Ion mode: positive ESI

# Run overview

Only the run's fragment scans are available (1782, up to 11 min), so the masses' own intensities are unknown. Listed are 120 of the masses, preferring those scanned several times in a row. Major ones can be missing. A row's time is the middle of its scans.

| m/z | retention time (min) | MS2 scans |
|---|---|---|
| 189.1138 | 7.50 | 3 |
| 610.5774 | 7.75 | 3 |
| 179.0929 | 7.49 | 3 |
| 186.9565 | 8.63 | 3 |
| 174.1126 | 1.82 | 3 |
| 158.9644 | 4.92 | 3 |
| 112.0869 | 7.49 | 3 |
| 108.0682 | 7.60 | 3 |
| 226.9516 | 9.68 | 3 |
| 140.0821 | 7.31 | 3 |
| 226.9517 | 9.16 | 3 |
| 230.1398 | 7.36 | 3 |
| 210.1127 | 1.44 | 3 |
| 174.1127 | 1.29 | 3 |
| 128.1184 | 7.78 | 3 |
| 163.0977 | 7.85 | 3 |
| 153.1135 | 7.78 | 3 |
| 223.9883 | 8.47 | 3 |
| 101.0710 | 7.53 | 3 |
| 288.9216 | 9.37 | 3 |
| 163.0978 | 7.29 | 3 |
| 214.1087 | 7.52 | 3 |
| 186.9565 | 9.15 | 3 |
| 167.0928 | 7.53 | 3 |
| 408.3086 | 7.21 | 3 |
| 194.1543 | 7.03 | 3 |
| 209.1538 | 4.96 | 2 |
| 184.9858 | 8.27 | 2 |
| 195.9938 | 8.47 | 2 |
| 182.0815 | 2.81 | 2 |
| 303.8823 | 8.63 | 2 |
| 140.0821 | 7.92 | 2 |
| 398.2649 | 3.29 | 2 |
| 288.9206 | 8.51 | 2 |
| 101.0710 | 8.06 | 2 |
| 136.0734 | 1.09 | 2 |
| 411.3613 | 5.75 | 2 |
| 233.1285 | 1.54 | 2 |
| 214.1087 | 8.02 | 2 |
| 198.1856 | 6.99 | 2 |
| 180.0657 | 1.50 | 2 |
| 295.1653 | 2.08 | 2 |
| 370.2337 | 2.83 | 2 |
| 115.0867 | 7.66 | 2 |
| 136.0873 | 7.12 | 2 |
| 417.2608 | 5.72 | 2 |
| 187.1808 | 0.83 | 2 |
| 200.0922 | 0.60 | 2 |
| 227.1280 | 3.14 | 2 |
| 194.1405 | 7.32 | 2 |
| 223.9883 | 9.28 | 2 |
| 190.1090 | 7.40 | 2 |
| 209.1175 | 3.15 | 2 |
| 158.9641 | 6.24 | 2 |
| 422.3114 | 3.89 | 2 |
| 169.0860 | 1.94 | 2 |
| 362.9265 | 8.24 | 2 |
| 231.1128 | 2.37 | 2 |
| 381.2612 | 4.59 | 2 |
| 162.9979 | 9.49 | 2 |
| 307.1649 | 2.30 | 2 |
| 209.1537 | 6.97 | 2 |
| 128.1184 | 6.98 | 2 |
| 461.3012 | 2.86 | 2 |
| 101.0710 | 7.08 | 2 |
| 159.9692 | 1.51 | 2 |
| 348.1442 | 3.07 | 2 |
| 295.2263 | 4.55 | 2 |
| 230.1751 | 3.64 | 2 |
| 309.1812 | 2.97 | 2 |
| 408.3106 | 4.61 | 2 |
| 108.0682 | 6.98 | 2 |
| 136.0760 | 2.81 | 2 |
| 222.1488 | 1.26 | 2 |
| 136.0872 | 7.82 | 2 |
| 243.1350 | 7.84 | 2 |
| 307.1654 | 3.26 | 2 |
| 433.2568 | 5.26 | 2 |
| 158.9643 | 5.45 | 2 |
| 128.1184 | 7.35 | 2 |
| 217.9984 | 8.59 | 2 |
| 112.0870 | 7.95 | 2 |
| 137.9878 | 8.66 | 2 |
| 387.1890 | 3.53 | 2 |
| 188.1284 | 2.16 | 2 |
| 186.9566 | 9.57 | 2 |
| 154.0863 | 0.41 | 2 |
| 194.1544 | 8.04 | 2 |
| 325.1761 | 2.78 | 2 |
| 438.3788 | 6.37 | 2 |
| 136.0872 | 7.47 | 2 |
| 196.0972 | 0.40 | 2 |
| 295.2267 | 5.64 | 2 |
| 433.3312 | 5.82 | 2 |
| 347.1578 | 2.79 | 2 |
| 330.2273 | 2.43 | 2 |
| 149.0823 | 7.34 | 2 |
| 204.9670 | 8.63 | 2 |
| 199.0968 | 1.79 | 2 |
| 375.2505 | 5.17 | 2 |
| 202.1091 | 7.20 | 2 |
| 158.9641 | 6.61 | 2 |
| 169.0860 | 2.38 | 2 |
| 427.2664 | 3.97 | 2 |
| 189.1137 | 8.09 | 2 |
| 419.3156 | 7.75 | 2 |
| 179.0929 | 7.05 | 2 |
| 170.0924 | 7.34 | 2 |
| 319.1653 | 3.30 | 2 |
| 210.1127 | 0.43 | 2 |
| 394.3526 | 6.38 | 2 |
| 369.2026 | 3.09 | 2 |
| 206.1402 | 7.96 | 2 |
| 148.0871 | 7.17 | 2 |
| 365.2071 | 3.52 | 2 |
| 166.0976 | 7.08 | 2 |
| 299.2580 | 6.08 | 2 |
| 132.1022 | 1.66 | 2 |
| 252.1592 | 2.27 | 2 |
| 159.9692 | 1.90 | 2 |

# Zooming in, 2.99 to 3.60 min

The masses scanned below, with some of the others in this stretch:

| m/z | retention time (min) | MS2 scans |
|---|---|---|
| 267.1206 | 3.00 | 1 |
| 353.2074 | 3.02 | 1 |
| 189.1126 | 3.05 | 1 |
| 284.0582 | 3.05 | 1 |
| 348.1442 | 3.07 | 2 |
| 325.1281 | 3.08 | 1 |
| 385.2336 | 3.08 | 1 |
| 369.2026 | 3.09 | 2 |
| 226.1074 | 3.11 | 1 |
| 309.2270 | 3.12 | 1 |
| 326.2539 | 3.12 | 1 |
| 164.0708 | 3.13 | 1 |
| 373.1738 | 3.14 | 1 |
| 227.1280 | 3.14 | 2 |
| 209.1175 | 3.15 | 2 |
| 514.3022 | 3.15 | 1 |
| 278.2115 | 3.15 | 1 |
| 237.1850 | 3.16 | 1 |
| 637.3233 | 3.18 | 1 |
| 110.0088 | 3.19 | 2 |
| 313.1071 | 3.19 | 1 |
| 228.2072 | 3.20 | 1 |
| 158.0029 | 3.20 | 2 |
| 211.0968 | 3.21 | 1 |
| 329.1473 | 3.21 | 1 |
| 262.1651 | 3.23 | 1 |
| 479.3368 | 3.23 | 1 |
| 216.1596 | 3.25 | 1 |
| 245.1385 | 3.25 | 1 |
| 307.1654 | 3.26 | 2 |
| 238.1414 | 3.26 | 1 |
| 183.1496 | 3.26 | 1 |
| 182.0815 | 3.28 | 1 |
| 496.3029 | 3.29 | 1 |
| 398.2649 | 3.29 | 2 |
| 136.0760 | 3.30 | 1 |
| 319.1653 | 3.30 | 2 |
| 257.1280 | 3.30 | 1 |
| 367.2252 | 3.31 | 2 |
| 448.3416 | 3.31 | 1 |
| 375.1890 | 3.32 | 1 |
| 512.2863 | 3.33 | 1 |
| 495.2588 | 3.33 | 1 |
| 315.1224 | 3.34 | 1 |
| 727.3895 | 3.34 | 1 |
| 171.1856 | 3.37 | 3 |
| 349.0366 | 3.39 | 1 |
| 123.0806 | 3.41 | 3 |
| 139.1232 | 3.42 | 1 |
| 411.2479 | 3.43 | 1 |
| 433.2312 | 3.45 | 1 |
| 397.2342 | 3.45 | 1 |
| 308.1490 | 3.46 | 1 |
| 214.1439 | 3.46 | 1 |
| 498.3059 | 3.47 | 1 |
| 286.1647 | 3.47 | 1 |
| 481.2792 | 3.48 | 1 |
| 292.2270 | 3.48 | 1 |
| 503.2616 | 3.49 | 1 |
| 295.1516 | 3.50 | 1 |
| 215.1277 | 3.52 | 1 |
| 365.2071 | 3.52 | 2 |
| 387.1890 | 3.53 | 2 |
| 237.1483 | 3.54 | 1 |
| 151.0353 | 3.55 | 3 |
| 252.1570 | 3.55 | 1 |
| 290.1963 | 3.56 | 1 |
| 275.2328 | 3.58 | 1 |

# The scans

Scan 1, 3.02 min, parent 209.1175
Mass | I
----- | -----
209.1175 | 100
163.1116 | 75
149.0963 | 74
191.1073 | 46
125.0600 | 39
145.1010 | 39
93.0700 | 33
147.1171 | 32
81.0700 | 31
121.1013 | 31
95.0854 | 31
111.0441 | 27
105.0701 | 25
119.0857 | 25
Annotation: Composition C12H17O3+; not identified further.
Fragment ions:
  81.0700 C6H9+ (loss of C6H8O3)
  93.0700 C7H9+ (loss of C5H8O3)
  95.0854 C7H11+ (loss of C5H6O3)
  105.0701 C8H9+ (loss of C4H8O3)
  111.0441 C6H7O2+ (loss of C6H10O)
  119.0857 C9H11+ (loss of C3H6O3)
  121.1013 C9H13+ (loss of C3H4O3)
  125.0600 C7H9O2+ (loss of C5H8O)
  145.1010 C11H13+ (loss of CH2O2 + H2O)
  147.1171 C11H15+ (loss of CH2O3)
  149.0963 C10H13O+ (loss of C2H4O2)
  163.1116 C11H15O+ (loss of CH2O2)
  191.1073 C12H15O2+ (loss of H2O)
  209.1175 C12H17O3+ precursor

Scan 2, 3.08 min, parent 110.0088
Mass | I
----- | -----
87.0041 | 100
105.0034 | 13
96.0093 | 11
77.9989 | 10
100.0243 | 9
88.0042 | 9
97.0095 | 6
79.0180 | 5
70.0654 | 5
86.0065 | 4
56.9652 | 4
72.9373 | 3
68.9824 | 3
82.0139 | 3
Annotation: Probably not a sample metabolite as such: magnesium adduct ion, MgC3H4NO2+.

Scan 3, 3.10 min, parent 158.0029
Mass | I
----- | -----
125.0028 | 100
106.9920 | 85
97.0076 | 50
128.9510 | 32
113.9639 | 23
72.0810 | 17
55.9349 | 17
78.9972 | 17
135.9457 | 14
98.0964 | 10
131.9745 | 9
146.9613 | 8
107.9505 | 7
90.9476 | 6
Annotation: No confident match or formula.

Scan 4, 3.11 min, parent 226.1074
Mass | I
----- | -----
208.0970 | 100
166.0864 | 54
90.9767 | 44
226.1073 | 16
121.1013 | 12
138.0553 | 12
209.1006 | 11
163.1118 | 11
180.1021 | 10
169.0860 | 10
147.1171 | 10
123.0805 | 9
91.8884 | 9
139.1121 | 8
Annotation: Ion C11H16NO4+, likely [M+H]+ of C11H15NO4; structure open.
Fragment ions:
  121.1013 C9H13+ (loss of C2H3NO4)
  123.0805 C8H11O+ (loss of C3H5NO3)
  138.0553 C7H8NO2+ (loss of C4H8O2)
  139.1121 C9H15O+ (loss of C2HNO3)
  166.0864 C9H12NO2+ (loss of C2H4O2)
  169.0860 C9H13O3+ (loss of C2H3NO)
  180.1021 C10H14NO2+ (loss of CH2O2)
  208.0970 C11H14NO3+ (loss of H2O)
  226.1073 C11H16NO4+ precursor

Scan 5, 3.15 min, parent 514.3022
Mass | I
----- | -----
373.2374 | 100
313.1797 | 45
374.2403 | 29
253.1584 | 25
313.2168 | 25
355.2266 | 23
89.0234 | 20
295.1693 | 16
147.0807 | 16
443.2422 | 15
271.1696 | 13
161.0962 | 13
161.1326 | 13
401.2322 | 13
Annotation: Low-mass fragments fit 161.1326 C12H17+, 89.0234 C3H5O3+.

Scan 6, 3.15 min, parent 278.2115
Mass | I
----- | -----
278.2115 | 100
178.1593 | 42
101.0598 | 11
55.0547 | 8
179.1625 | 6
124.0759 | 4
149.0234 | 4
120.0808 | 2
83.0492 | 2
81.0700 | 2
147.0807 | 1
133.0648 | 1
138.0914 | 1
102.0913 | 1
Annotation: Composition C17H28NO2+; not identified further.
Fragment ions:
  55.0547 C4H7+
  81.0700 C6H9+ (loss of C11H19NO2)
  83.0492 C5H7O+ (loss of C12H21NO)
  101.0598 C5H9O2+ (loss of C12H19N)
  120.0808 C8H10N+ (loss of C9H18O2)
  124.0759 C7H10NO+ (loss of C10H18O)
  178.1593 C12H20N+ (loss of C5H8O2)
  278.2115 C17H28NO2+ precursor

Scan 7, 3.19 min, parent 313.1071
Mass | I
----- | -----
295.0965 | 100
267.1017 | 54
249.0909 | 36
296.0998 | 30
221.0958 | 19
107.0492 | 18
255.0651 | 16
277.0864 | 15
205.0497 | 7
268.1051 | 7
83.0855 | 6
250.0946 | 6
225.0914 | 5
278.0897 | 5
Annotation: Ion C18H17O5+, likely [M+H]+ of C18H16O5; structure open.
Fragment ions:
  83.0855 C6H11+
  107.0492 C7H7O+
  205.0497 C11H9O4+ (loss of C7H8O)
  221.0958 C16H13O+ (loss of C2H4O4)
  225.0914 C15H13O2+ (loss of C3H4O3)
  249.0909 C17H13O2+ (loss of CH2O2 + H2O)
  255.0651 C15H11O4+ (loss of C3H6O)
  267.1017 C17H15O3+ (loss of CH2O2)
  277.0864 C18H13O3+ (loss of 2 H2O)
  295.0965 C18H15O4+ (loss of H2O)

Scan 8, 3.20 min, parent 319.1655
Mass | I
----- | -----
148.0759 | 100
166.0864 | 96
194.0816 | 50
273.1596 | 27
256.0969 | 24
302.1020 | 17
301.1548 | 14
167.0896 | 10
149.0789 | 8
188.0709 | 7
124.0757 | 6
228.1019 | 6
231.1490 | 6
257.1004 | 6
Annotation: Composition C17H23N2O4+; not identified further.
Fragment ions:
  124.0757 C7H10NO+ (loss of C10H13NO3)
  148.0759 C9H10NO+ (loss of C8H13NO3)
  166.0864 C9H12NO2+ (loss of C8H11NO2)
  188.0709 C11H10NO2+ (loss of C6H13NO2)
  194.0816 C10H12NO3+ (loss of C7H11NO)
  228.1019 C14H14NO2+ (loss of C3H9NO2)
  231.1490 C14H19N2O+ (loss of C3H4O3)
  256.0969 C15H14NO3+
  273.1596 C16H21N2O2+ (loss of CH2O2)
  301.1548 C17H21N2O3+ (loss of H2O)

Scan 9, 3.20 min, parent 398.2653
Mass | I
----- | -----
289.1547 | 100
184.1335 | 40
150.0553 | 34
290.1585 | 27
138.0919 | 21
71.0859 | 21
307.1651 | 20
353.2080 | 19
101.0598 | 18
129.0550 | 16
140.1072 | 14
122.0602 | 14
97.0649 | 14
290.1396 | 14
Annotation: Losses from the precursor: C2H7N to 353.2080. Low-mass fragments fit 140.1072 C8H14NO+, 138.0919 C8H12NO+, 129.0550 C6H9O3+, 122.0602 C7H8NO+, 101.0598 C5H9O2+, 97.0649 C6H9O+, 71.0859 C5H11+.

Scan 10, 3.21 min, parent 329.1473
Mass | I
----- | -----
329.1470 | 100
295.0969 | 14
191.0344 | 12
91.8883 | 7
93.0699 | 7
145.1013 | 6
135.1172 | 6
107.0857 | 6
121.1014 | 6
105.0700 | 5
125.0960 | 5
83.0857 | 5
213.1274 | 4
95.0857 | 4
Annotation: Composition C16H22N2NaO4+; not identified further. Another ion of the same compound would help confirm this.
Fragment ions:
  83.0857 C6H11+
  93.0699 C7H9+
  95.0857 C7H11+
  105.0700 C8H9+
  107.0857 C8H11+
  121.1014 C9H13+
  125.0960 C8H13O+
  135.1172 C10H15+ (loss of C6H7N2NaO4)
  145.1013 C11H13+ (loss of C5H9N2NaO4)
  191.0344 C10H7O4+ (loss of C6H15N2Na)
  213.1274 C15H17O+ (loss of CH5N2NaO3)
  329.1470 C16H22N2NaO4+ precursor

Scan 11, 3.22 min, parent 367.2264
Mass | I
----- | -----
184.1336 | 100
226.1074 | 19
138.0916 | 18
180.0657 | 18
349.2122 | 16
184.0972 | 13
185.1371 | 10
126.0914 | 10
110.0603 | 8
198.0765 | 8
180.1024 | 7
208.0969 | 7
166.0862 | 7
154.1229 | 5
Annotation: Low-mass fragments fit 154.1229 C9H16NO+, 138.0916 C8H12NO+, 126.0914 C7H12NO+, 110.0603 C6H8NO+.

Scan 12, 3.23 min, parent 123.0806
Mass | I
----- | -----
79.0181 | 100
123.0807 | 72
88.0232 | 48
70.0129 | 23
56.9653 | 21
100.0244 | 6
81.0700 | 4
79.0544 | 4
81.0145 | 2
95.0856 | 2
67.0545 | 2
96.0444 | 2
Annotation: Ion C8H11O+, likely [M+H]+ of C8H10O; structure open.
Fragment ions:
  79.0181 C5H3O+ (loss of C3H8)
  123.0807 C8H11O+ precursor

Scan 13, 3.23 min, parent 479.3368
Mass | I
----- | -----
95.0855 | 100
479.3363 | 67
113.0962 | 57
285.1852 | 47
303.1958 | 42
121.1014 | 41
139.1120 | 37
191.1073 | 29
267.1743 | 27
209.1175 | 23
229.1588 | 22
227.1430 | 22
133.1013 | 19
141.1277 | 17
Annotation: Ion C28H47O6+, likely [M+H]+ of C28H46O6; structure open. Class: Steroids and steroid derivatives.
Fragment ions:
  95.0855 C7H11+
  113.0962 C7H13O+
  121.1014 C9H13+
  133.1013 C10H13+
  139.1120 C9H15O+
  141.1277 C9H17O+
  191.1073 C12H15O2+
  209.1175 C12H17O3+
  227.1430 C16H19O+
  229.1588 C16H21O+
  303.1958 C19H27O3+ (loss of C9H20O3)
  479.3363 C28H47O6+ precursor
Structure candidates for C28H46O6 [M+H]+, most likely first:
  CC(C)(O)CCCC(O)C(C)(O)C1CCC2C3=CC(=O)C4CC(O)C(O)CC4(C)C3CCC21C (in silico) 0.07
  CC(C)C(C)CC(O)C(C)(O)C1CCC2(O)C3=CC(=O)C4CC(O)C(O)CC4(C)C3CCC12C 0.04
  CC(C)(C)CCC(O)C(C)(O)C1CCC2(O)C3=CC(=O)C4CC(O)C(O)CC4(C)C3CCC12C 0.03
  other 0.86

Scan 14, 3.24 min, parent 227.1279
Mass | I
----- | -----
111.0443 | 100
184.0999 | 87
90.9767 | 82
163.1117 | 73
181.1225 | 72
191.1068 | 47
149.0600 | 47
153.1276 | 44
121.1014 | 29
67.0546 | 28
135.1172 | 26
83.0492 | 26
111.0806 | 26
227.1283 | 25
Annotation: Composition C12H19O4+; not identified further. May be an in-source fragment.
Fragment ions:
  67.0546 C5H7+ (loss of C7H12O4)
  83.0492 C5H7O+ (loss of C7H12O3)
  111.0443 C6H7O2+ (loss of C6H12O2)
  111.0806 C7H11O+ (loss of C5H8O3)
  121.1014 C9H13+ (loss of C3H6O4)
  135.1172 C10H15+ (loss of C2H4O4)
  149.0600 C9H9O2+
  153.1276 C10H17O+ (loss of C2H2O3)
  163.1117 C11H15O+ (loss of CH2O2 + H2O)
  181.1225 C11H17O2+ (loss of CH2O2)
  191.1068 C12H15O2+ (loss of 2 H2O)
  227.1283 C12H19O4+ precursor

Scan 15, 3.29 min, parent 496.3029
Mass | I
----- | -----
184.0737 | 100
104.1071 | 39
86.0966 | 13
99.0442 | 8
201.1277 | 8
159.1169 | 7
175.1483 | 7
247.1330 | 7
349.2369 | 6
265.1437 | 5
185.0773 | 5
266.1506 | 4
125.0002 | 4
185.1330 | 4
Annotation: Ion C23H47NO8P+, likely [M+H]+ of C23H46NO8P; structure open. Class: Glycerophospholipids.
Fragment ions:
  86.0966 C5H12N+
  99.0442 C5H7O2+
  104.1071 C5H14NO+
  159.1169 C12H15+
  175.1483 C13H19+
  184.0737 C5H15NO4P+
  201.1277 C14H17O+
  247.1330 C15H19O3+
  265.1437 C15H21O4+
  349.2369 C21H33O4+

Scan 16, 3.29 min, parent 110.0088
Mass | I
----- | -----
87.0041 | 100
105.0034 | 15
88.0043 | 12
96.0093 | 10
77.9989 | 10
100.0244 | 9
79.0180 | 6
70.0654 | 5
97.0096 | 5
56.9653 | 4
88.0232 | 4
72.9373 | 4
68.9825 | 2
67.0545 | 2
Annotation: Probably not a sample metabolite as such: magnesium adduct ion, MgC3H4NO2+.

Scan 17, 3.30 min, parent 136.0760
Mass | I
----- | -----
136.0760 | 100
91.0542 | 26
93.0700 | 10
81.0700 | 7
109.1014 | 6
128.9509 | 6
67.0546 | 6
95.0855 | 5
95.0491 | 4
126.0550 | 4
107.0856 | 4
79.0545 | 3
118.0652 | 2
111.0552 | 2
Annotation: Composition C8H10NO+; not identified further.
Fragment ions:
  67.0546 C5H7+ (loss of C3H3NO)
  79.0545 C6H7+ (loss of C2H3NO)
  81.0700 C6H9+ (loss of C2HNO)
  91.0542 C7H7+ (loss of CH3NO)
  93.0700 C7H9+ (loss of HNCO)
  95.0491 C6H7O+ (loss of C2H3N)
  118.0652 C8H8N+ (loss of H2O)
  136.0760 C8H10NO+ precursor

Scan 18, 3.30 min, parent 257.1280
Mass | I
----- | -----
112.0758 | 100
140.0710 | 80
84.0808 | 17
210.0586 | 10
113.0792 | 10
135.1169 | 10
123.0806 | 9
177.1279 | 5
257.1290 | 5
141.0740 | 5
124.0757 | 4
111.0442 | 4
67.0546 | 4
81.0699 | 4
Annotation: Composition C15H17N2O2+; not identified further.
Fragment ions:
  67.0546 C5H7+ (loss of C10H10N2O2)
  81.0699 C6H9+ (loss of C9H8N2O2)
  84.0808 C5H10N+ (loss of C10H7NO2)
  111.0442 C6H7O2+ (loss of C9H10N2)
  112.0758 C6H10NO+ (loss of C9H7NO)
  123.0806 C8H11O+ (loss of C7H6N2O)
  124.0757 C7H10NO+ (loss of C8H7NO)
  140.0710 C7H10NO2+ (loss of C8H7N)
  257.1290 C15H17N2O2+ precursor

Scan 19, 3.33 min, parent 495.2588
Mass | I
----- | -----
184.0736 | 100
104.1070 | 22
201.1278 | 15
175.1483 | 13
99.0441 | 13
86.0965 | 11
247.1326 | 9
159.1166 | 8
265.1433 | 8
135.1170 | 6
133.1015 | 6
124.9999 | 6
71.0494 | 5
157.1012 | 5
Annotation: Low-mass fragments fit 159.1166 C12H15+, 135.1170 C10H15+, 133.1015 C10H13+, 104.1070 C5H14NO+, 99.0441 C5H7O2+, 86.0965 C5H12N+, 71.0494 C4H7O+. Possible markers: 104.1070 (choline).

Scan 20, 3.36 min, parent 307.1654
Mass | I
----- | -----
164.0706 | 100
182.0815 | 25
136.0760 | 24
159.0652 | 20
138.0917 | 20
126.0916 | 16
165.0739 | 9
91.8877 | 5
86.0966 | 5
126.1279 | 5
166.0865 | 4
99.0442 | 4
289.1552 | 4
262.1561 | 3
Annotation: Ion formula probably C16H23N2O4+. Another ion of the same compound would help confirm this.
Fragment ions:
  86.0966 C5H12N+
  99.0442 C5H7O2+
  126.0916 C7H12NO+ (loss of C9H11NO3)
  126.1279 C8H16N+ (loss of C8H7NO4)
  136.0760 C8H10NO+ (loss of C8H13NO3)
  138.0917 C8H12NO+ (loss of C8H11NO3)
  159.0652 C7H11O4+ (loss of C9H12N2)
  164.0706 C9H10NO2+ (loss of C7H13NO2)
  166.0865 C9H12NO2+ (loss of C7H11NO2)
  182.0815 C9H12NO3+ (loss of C7H11NO)

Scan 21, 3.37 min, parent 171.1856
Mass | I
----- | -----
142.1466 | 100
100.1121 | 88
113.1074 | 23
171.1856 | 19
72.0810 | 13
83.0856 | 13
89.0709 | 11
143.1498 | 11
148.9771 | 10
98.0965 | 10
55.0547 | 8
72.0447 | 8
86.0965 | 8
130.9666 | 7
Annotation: Ion C10H23N2+, likely [M+H]+ of C10H22N2; structure open.
Fragment ions:
  55.0547 C4H7+ (loss of C6H16N2)
  72.0810 C4H10N+ (loss of C6H13N)
  83.0856 C6H11+ (loss of C4H12N2)
  86.0965 C5H12N+ (loss of C5H11N)
  98.0965 C6H12N+ (loss of C4H11N)
  100.1121 C6H14N+ (loss of C4H9N)
  113.1074 C6H13N2+ (loss of C4H10)
  171.1856 C10H23N2+ precursor
Structure candidates for C10H22N2 [M+H]+, most likely first:
  N,N,N',N'-tetraethylethene-1,2-diamine, CCN(C=CN(CC)CC)CC 0.15
  other 0.85

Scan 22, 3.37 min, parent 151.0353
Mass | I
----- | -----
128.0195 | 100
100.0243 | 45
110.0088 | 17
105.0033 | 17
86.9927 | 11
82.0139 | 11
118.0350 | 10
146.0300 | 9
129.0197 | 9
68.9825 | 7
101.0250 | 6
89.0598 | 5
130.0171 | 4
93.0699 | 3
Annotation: Probably not a sample metabolite as such: magnesium adduct ion, MgC5H7N2O2+.

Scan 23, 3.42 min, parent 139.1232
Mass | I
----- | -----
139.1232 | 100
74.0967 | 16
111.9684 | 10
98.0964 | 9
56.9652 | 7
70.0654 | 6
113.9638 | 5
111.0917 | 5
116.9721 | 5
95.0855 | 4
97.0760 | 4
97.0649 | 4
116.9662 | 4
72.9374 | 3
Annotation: Ion formula probably C8H15N2+. The call may need more than this one scan.

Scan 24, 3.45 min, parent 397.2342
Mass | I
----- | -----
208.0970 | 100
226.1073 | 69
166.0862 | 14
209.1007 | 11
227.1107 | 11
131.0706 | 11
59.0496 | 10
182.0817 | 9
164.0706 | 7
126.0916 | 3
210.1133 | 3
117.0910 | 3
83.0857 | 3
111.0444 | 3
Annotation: Low-mass fragments fit 131.0706 C6H11O3+, 59.0496 C3H7O+.

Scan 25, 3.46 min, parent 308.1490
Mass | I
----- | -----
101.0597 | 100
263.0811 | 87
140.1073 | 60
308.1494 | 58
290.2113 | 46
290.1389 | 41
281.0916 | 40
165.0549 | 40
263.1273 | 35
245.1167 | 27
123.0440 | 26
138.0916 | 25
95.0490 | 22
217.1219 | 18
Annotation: Composition C16H22NO5+; not identified further.
Fragment ions:
  95.0490 C6H7O+
  101.0597 C5H9O2+
  123.0440 C7H7O2+ (loss of C9H15NO3)
  138.0916 C8H12NO+ (loss of C8H10O4)
  140.1073 C8H14NO+ (loss of C8H8O4)
  165.0549 C9H9O3+ (loss of C7H13NO2)
  217.1219 C14H17O2+ (loss of C2H5NO3)
  245.1167 C15H17O3+ (loss of CH5NO2)
  263.1273 C15H19O4+ (loss of CH3NO)
  290.1389 C16H20NO4+ (loss of H2O)
  308.1494 C16H22NO5+ precursor

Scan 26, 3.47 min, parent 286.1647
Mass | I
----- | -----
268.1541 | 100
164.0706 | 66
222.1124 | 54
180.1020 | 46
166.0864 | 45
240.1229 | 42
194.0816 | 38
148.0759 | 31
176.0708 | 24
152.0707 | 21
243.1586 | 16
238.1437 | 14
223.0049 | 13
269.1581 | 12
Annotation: Composition C14H24NO5+; not identified further.
Fragment ions:
  148.0759 C9H10NO+
  152.0707 C8H10NO2+ (loss of C6H14O3)
  166.0864 C9H12NO2+ (loss of C5H12O3)
  180.1020 C10H14NO2+ (loss of C4H10O3)
  222.1124 C12H16NO3+
  238.1437 C13H20NO3+ (loss of CH4O2)
  240.1229 C12H18NO4+ (loss of C2H6O)
  243.1586 C13H23O4+ (loss of HNCO)
  268.1541 C14H22NO4+ (loss of H2O)

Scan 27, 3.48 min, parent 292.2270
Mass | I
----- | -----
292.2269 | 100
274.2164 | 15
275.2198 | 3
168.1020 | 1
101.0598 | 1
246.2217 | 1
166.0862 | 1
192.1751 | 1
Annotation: Ion C18H30NO2+, likely [M+H]+ of C18H29NO2; structure open.
Fragment ions:
  101.0598 C5H9O2+ (loss of C13H21N)
  166.0862 C9H12NO2+ (loss of C9H18)
  168.1020 C9H14NO2+ (loss of C9H16)
  246.2217 C17H28N+ (loss of CH2O2)
  274.2164 C18H28NO+ (loss of H2O)
  292.2269 C18H30NO2+ precursor

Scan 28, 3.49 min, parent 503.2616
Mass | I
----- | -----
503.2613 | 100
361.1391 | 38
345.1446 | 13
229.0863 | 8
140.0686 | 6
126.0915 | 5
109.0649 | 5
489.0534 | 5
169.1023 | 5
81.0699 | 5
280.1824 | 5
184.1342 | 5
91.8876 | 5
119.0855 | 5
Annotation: Composition C26H40NaO8+; not identified further. Another ion of the same compound would help confirm this.

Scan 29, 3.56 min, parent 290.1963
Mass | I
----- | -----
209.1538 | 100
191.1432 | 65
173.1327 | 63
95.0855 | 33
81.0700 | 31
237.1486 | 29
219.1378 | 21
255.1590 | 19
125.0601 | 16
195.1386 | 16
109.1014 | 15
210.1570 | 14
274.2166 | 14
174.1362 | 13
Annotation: Ion C14H28NO5+, likely [M+NH4]+ of C14H24O5; structure open.
Fragment ions:
  81.0700 C6H9+
  95.0855 C7H11+ (loss of C7H17NO5)
  109.1014 C8H13+ (loss of C6H15NO5)
  125.0601 C7H9O2+
  173.1327 C13H17+
  191.1432 C13H19O+
  195.1386 C12H19O2+
  209.1538 C13H21O2+
  219.1378 C14H19O2+
  237.1486 C14H21O3+ (loss of 2 H2O + NH3)
  255.1590 C14H23O4+ (loss of H2O + NH3)

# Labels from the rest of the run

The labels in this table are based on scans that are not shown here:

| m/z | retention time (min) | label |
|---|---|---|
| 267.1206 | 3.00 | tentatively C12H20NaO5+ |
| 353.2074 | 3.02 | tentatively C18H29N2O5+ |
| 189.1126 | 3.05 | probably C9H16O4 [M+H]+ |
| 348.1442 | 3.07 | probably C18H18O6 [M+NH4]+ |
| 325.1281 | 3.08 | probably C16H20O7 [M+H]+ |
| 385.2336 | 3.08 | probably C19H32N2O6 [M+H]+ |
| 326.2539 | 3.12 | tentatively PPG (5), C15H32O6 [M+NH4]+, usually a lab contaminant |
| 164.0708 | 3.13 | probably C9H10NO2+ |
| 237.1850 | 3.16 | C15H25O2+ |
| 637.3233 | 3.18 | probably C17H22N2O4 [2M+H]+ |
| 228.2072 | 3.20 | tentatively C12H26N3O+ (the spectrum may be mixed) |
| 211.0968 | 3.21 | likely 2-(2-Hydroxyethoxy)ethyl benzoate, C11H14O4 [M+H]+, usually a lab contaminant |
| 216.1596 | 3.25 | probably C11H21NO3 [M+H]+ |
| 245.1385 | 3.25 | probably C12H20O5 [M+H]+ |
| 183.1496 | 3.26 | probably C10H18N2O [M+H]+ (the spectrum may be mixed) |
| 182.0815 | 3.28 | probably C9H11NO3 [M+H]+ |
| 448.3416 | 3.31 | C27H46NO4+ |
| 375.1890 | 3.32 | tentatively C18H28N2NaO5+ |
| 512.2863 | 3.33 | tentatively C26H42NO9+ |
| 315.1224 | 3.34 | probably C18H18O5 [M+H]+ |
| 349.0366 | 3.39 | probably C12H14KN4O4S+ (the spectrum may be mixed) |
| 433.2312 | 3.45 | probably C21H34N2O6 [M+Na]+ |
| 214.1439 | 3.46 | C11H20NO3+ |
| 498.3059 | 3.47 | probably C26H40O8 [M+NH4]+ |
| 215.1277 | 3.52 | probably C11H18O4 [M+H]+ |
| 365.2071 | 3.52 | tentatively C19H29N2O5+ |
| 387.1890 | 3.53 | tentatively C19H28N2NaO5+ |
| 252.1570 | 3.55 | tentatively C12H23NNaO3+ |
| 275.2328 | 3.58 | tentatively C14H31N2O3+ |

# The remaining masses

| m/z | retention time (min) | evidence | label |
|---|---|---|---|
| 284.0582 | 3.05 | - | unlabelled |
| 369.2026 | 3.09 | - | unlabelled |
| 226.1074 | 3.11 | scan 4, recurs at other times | probably C11H15NO4 [M+H]+ (perhaps background, or a peak's tail) |
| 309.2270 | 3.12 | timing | probably [M+H]+ of the molecule that gives 326.2539 (tentatively PPG (5)), usually a lab contaminant |
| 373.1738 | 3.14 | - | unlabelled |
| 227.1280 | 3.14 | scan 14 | C12H19O4+ |
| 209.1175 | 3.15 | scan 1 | C12H17O3+ |
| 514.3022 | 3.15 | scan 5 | unlabelled |
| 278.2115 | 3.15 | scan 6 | C17H28NO2+ |
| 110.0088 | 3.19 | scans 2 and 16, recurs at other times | probably a magnesium adduct ion (perhaps background, or a peak's tail) |
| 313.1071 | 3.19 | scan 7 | probably C18H16O5 [M+H]+ |
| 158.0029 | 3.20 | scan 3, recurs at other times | unlabelled (perhaps background, or a peak's tail) |
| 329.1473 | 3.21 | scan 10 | probably C16H22N2NaO4+ |
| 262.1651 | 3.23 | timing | probably [M+NH4]+ of the molecule that gives 245.1385 (C12H20O5) |
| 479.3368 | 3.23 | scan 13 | probably C28H46O6 [M+H]+ |
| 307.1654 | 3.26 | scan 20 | tentatively C16H23N2O4+ |
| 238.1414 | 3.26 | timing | probably [M+Na]+ of the molecule that gives 216.1596 (C11H21NO3) |
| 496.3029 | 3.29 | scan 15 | probably C23H46NO8P [M+H]+ |
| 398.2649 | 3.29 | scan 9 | unlabelled |
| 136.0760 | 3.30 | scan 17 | C8H10NO+ |
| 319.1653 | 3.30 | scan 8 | C17H23N2O4+ |
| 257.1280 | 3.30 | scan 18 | C15H17N2O2+ |
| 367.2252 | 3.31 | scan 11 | unlabelled |
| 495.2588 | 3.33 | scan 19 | unlabelled |
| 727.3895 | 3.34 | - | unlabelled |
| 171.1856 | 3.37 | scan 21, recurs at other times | probably C10H22N2 [M+H]+ (perhaps background, or a peak's tail) |
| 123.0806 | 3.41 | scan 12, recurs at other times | probably C8H10O [M+H]+ (perhaps background, or a peak's tail) |
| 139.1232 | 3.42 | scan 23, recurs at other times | tentatively C8H15N2+ (perhaps background, or a peak's tail) |
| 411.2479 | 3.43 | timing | probably [M+H]+ of the molecule that gives 433.2312 (C21H34N2O6) |
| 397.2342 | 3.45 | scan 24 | unlabelled |
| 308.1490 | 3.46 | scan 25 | C16H22NO5+ |
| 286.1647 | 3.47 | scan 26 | C14H24NO5+ |
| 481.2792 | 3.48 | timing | probably [M+H]+ of the molecule that gives 498.3059 (C26H40O8) |
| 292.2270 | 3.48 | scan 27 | probably C18H29NO2 [M+H]+ |
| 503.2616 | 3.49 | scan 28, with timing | probably [M+Na]+ of the molecule that gives 498.3059 (C26H40O8) |
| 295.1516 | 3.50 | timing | probably [M+Na]+ of the molecule that gives 290.1963 (C14H24O5) |
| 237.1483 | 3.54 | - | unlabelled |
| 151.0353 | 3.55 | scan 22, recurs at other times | probably a magnesium adduct ion (perhaps background, or a peak's tail) |
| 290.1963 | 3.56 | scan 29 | probably C14H24O5 [M+NH4]+ |

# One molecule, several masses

- At 3.12 min, 2 masses probably come from one molecule, tentatively PPG (5) (C15H32O6), usually a lab contaminant: 326.2539 [M+NH4]+ and 309.2270 [M+H]+.
- At 3.25 min, 2 masses probably come from one molecule, C11H21NO3: 216.1596 [M+H]+ and 238.1414 [M+Na]+.
- At 3.25 min, 2 masses probably come from one molecule, C12H20O5: 245.1385 [M+H]+ and 262.1651 [M+NH4]+.
- At 3.45 min, 2 masses probably come from one molecule, C21H34N2O6: 433.2312 [M+Na]+ and 411.2479 [M+H]+.
- At 3.47 min, 3 masses probably come from one molecule, C26H40O8: 498.3059 [M+NH4]+, 481.2792 [M+H]+ and 503.2616 [M+Na]+.
- At 3.56 min, 2 masses probably come from one molecule, C14H24O5: 290.1963 [M+NH4]+ and 295.1516 [M+Na]+.